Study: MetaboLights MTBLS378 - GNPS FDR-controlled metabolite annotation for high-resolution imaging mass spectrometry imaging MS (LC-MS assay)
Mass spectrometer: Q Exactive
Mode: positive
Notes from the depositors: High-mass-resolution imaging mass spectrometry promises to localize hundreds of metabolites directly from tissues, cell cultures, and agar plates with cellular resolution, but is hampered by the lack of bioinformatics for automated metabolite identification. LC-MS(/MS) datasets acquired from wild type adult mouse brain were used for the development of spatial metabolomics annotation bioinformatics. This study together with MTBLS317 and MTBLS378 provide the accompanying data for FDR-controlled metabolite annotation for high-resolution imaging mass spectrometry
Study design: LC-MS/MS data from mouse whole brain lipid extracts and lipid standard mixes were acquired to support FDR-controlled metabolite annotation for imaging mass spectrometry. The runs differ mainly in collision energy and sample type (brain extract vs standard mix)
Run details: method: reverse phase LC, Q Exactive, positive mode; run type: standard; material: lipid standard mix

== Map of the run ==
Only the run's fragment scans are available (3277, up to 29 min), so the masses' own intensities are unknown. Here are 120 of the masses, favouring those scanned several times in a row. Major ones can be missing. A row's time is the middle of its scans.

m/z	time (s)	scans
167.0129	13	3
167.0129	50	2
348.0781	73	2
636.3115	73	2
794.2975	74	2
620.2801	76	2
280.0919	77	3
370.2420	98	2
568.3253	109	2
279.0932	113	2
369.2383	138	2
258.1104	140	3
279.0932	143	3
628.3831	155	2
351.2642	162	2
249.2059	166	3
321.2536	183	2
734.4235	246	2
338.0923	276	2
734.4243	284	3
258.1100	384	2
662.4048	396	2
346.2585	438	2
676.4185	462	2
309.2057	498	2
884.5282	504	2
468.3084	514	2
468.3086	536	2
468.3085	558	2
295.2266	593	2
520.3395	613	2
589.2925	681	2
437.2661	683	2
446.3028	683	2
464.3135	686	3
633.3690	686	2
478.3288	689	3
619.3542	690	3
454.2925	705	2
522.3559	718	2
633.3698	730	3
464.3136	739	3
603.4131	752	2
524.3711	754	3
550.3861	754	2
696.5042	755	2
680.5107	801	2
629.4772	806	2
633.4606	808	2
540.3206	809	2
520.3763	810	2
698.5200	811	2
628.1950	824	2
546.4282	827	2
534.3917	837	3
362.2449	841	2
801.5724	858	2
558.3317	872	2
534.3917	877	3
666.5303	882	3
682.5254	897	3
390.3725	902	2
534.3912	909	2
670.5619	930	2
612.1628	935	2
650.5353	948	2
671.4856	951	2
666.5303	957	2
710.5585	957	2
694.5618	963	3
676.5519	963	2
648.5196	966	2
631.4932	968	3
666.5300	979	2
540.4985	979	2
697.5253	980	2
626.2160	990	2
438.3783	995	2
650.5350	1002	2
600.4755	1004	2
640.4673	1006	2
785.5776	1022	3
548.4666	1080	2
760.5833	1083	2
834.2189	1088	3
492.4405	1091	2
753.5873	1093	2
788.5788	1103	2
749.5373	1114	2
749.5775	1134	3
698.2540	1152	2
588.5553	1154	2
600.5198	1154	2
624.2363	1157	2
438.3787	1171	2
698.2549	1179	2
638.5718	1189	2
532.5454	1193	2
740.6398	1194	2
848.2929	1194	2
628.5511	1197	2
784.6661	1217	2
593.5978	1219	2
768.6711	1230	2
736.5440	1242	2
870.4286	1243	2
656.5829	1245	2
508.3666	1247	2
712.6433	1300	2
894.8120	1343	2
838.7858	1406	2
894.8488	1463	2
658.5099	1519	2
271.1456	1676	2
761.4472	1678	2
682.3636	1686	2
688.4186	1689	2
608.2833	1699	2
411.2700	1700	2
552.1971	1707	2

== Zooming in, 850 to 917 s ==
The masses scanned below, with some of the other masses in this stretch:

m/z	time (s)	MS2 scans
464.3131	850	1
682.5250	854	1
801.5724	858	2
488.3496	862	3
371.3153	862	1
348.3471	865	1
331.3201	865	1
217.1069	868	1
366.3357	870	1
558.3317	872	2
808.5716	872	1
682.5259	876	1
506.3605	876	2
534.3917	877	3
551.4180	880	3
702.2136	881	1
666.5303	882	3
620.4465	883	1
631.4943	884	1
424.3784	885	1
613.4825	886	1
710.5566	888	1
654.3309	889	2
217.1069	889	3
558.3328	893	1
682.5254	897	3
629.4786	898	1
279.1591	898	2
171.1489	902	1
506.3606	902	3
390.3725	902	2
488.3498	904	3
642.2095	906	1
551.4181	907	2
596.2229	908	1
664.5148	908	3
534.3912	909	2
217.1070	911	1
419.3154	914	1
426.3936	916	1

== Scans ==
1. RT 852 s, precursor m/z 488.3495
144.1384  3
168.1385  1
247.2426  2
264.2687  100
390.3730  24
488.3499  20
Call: Neutral losses: H3PO4 to 390.3730. Likely the lipid CerP 26:1;O2 (C26H52NO6P, [M+H-H2O]+).

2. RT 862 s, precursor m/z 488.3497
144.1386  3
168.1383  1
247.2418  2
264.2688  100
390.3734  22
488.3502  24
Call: Neutral losses: H3PO4 to 390.3734. Likely the lipid CerP 26:1;O2 (C26H52NO6P, [M+H-H2O]+).

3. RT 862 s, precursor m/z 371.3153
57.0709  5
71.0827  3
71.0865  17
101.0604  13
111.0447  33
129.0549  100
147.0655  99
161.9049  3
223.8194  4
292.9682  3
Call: Putatively Di(2-ethylhexyl) adipate (C22H42O4, [M+H]+): CCCCC(CC)COC(=O)CCCCC(=O)OCC(CC)CCCC. Class: Lipids and lipid-like molecules > Fatty Acyls.

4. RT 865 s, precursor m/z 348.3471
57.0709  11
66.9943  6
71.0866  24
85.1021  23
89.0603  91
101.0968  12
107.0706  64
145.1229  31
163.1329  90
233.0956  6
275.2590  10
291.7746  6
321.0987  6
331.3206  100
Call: C20H46NO3+; most likely C20H42O3 as [M+NH4]+. No structure assigned. Likely class: Organooxygen compounds.
Possible structures for C20H42O3 [M+NH4]+ (probability): 1-[2-(2-butoxyethoxy)ethoxy]dodecane, CCCCCCCCCCCCOCCOCCOCCCC, p=0.44; none of these, p=0.56

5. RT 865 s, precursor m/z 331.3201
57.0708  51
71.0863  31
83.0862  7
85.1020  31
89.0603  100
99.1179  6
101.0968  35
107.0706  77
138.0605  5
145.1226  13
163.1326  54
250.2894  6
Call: Comes out with scan 4, and the two masses fit one molecule, C20H42O3, as [M+NH4]+ there and [M+H]+ here. So this ion is probably C20H43O3+.
Possible structures for C20H42O3 [M+H]+ (probability): 1-[2-(2-butoxyethoxy)ethoxy]dodecane, CCCCCCCCCCCCOCCOCCOCCCC, p=0.49; 2-(2-hexadecoxyethoxy)ethanol, CCCCCCCCCCCCCCCCOCCOCCO, p=0.09; none of these, p=0.42

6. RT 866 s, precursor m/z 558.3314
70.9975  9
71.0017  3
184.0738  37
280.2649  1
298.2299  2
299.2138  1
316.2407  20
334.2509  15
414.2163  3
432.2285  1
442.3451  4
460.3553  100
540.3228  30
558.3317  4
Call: Neutral losses: H2O to 540.3228, H3PO4 to 460.3553.

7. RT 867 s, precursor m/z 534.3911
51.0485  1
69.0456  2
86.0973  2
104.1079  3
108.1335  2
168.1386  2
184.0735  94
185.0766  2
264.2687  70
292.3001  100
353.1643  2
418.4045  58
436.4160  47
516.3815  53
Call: Neutral losses: H2O to 516.3815, H3PO4 to 436.4160. Tentatively the lipid CerP 28:1;O2 (C28H56NO6P, [M+H]+).

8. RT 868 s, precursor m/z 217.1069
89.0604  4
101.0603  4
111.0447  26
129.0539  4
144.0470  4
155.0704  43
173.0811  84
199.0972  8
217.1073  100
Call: [M+H]+ of C10H16O5; best candidate, uncertain: Lactone G (AA-DEG), O=C1CCCCC(=O)OCCOCCO1. This scan alone may not settle the call.
Possible structures for C10H16O5 [M+H]+ (probability): Lactone G (AA-DEG), O=C1CCCCC(=O)OCCOCCO1, p=0.58; none of these, p=0.42

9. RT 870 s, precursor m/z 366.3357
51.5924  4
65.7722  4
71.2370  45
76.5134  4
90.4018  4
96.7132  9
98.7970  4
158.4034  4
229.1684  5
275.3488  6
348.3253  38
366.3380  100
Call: Neutral losses: H2O to 348.3253. Composition C23H44NO2+; not identified further. This scan alone may not settle the call.

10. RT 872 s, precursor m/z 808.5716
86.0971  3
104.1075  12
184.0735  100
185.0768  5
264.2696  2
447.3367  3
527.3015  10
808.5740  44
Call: C42H83NO11P+; most likely C42H82NO11P as [M+H]+. No structure assigned. Likely class: Glycerophospholipids.

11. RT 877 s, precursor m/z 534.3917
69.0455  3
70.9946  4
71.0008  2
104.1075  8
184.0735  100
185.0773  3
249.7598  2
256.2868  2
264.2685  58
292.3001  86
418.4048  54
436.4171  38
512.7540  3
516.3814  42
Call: Neutral losses: H2O to 516.3814, H3PO4 to 436.4171. Tentatively the lipid CerP 28:1;O2 (C28H56NO6P, [M+H]+).

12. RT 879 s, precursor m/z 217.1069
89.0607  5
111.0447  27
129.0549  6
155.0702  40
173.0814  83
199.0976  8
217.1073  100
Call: [M+H]+ of C10H16O5; best candidate, uncertain: Lactone G (AA-DEG), O=C1CCCCC(=O)OCCOCCO1. This scan alone may not settle the call.
Possible structures for C10H16O5 [M+H]+ (probability): Lactone G (AA-DEG), O=C1CCCCC(=O)OCCOCCO1, p=0.58; none of these, p=0.42

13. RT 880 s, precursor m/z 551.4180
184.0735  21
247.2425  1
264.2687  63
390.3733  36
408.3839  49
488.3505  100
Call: Tentative composition C28H60N2O6P+.
Possible structures for C28H56NO6P [M+NH4]+ (probability): CCCCCCCCCCCCCC=CC(O)C(COP(=O)(O)OCC)NC(=O)CCCCCCC (in silico), p=0.09; none of these, p=0.91

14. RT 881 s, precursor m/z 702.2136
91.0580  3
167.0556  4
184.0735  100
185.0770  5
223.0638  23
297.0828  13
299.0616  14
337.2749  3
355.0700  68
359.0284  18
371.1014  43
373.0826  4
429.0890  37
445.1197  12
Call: Reads as siloxane background ion.

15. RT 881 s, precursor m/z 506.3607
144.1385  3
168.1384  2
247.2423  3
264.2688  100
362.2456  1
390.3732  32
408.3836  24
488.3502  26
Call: Neutral losses: H2O to 488.3502, H3PO4 to 408.3836. Likely the lipid CerP 26:1;O2 (C26H52NO6P, [M+H]+).

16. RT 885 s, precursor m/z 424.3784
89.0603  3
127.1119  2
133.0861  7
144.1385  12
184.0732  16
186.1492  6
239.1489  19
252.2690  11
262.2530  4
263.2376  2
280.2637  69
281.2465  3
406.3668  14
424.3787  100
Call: Tentatively the lipid Cer 26:2;O2 (C26H49NO3, [M+H]+).

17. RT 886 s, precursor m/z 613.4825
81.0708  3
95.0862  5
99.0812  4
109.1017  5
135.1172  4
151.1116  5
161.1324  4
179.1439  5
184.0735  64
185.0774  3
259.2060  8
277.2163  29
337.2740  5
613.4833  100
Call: The ion is best explained as C39H65O5+.

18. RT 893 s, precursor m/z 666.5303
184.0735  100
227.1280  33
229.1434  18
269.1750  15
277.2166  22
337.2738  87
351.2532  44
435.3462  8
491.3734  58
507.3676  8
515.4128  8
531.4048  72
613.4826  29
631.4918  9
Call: No confident match or formula.

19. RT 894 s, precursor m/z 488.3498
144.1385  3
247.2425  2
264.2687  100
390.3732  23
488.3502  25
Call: Neutral losses: H3PO4 to 390.3732. Likely the lipid CerP 26:1;O2 (C26H52NO6P, [M+H-H2O]+).

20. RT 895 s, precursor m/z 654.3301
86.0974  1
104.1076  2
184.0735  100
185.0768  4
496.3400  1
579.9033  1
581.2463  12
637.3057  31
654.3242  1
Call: Neutral losses: NH3 to 637.3057. Tentative composition C33H54NO8P2+.

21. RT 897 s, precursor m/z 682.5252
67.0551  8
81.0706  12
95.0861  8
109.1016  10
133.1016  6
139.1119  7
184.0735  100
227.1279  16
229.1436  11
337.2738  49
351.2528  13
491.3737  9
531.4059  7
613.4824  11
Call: Small ions: 139.1119 C9H15O+, 133.1016 C10H13+, 109.1016 C8H13+, 95.0861 C7H11+, 81.0706 C6H9+.

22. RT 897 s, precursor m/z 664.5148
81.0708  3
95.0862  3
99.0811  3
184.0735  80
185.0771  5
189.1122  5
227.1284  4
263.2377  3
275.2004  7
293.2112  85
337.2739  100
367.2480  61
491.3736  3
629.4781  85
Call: Neutral losses: H2O + NH3 to 629.4781. Ranked ion formulas (unconfirmed): C39H70NO7+, score 0.88. If right, neutral C39H69NO7, [M+H]+. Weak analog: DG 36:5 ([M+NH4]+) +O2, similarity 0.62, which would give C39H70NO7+.

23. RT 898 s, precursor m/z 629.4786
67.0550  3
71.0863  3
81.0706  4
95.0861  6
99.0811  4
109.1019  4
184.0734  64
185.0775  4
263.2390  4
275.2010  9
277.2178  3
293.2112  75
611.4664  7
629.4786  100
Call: The ion is best explained as C39H65O6+.

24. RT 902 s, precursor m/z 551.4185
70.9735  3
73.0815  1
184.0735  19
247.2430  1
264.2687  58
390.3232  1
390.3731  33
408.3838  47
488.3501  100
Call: Tentative composition C28H60N2O6P+.
Possible structures for C28H56NO6P [M+NH4]+ (probability): CCCCCCCCCCCCCC=CC(O)C(COP(=O)(O)OCC)NC(=O)CCCCCCC (in silico), p=0.09; none of these, p=0.91

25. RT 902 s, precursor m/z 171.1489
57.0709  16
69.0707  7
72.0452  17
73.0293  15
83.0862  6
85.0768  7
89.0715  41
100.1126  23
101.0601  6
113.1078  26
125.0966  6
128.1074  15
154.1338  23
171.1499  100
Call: C9H19N2O+; most likely C9H18N2O as [M+H]+. No structure assigned.

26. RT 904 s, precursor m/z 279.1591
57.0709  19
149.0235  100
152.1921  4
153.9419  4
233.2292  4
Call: Tentatively Diisobutyl phthalate, CC(C)COC(=O)c1ccccc1C(=O)OCC(C)C or a related isomer (C16H22O4, [M+H]+). Likely class: Benzene and substituted derivatives.

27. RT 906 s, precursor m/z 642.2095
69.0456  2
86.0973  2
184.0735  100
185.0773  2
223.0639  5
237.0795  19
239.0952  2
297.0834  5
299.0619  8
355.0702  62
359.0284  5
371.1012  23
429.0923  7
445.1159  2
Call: Reads as siloxane background ion. This scan alone may not settle the call.

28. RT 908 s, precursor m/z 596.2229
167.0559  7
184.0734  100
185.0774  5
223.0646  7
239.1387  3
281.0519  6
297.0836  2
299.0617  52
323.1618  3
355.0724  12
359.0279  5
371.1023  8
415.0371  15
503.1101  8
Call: Reads as siloxane background ion.

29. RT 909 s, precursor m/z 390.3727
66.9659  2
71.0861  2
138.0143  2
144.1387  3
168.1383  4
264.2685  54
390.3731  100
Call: Composition C26H48NO+; not identified further.

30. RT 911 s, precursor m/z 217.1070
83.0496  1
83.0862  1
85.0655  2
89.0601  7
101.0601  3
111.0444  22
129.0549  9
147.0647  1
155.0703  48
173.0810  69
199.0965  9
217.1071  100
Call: Neutral losses: H2O to 199.0965. [M+H]+ of C10H16O5; best candidate, uncertain: Lactone G (AA-DEG), O=C1CCCCC(=O)OCCOCCO1.
Possible structures for C10H16O5 [M+H]+ (probability): Lactone G (AA-DEG), O=C1CCCCC(=O)OCCOCCO1, p=0.62; none of these, p=0.38

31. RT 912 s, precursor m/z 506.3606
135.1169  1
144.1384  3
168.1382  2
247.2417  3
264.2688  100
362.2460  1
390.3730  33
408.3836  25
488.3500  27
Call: Neutral losses: H2O to 488.3500, H3PO4 to 408.3836. Likely the lipid CerP 26:1;O2 (C26H52NO6P, [M+H]+).

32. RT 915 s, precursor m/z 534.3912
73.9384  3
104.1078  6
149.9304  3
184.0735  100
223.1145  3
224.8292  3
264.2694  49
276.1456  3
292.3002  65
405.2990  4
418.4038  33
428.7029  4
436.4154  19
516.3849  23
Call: Neutral losses: H3PO4 to 436.4154. Tentatively the lipid CerP 28:1;O2 (C28H56NO6P, [M+H]+).

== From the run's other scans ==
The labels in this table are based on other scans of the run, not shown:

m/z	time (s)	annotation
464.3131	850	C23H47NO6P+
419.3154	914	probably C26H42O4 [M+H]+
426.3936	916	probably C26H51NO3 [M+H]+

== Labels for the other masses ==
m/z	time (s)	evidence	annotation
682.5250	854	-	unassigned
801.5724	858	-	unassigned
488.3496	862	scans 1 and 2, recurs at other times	likely CerP 26:1;O2, C26H52NO6P [M+H-H2O]+, often an added standard (perhaps background, or a peak's tail)
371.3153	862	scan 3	putatively Di(2-ethylhexyl) adipate, C22H42O4 [M+H]+, usually a lab contaminant
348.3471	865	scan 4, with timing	probably [M+NH4]+ of the molecule that gives 331.3201 (C20H42O3)
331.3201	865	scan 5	probably C20H42O3 [M+H]+
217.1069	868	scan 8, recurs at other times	tentatively Lactone G (AA-DEG), C10H16O5 [M+H]+, usually a lab contaminant (perhaps background, or a peak's tail)
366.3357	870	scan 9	probably C23H44NO2+
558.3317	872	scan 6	unassigned
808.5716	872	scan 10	probably C42H82NO11P [M+H]+
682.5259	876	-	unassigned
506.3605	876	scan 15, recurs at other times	likely CerP 26:1;O2, C26H52NO6P [M+H]+, often an added standard (perhaps background, or a peak's tail)
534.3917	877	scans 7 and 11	tentatively CerP 28:1;O2, C28H56NO6P [M+H]+
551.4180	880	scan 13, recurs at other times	tentatively C28H60N2O6P+ (perhaps background, or a peak's tail)
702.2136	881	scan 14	probably a siloxane background ion
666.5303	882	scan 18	unassigned
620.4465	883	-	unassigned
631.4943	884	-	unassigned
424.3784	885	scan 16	tentatively Cer 26:2;O2, C26H49NO3 [M+H]+
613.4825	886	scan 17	C39H65O5+
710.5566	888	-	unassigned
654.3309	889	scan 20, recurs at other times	tentatively C33H54NO8P2+ (perhaps background, or a peak's tail)
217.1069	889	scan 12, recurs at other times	tentatively Lactone G (AA-DEG), C10H16O5 [M+H]+, usually a lab contaminant (perhaps background, or a peak's tail)
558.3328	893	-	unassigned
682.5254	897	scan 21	unassigned
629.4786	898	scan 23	C39H65O6+
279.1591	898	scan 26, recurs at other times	tentatively Diisobutyl phthalate or an isomer, C16H22O4 [M+H]+, usually a lab contaminant (perhaps background, or a peak's tail)
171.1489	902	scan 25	probably C9H18N2O [M+H]+
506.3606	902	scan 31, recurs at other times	likely CerP 26:1;O2, C26H52NO6P [M+H]+, often an added standard (perhaps background, or a peak's tail)
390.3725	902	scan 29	C26H48NO+
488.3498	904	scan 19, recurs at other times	likely CerP 26:1;O2, C26H52NO6P [M+H-H2O]+, often an added standard (perhaps background, or a peak's tail)
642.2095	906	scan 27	probably a siloxane background ion
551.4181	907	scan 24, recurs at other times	tentatively C28H60N2O6P+ (perhaps background, or a peak's tail)
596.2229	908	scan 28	probably a siloxane background ion
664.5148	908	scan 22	unassigned
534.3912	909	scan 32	tentatively CerP 28:1;O2, C28H56NO6P [M+H]+
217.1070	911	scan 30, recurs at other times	tentatively Lactone G (AA-DEG), C10H16O5 [M+H]+, usually a lab contaminant (perhaps background, or a peak's tail)

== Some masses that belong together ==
- At 865 s, 2 masses probably come from one molecule, C20H42O3: 331.3201 [M+H]+ and 348.3471 [M+NH4]+.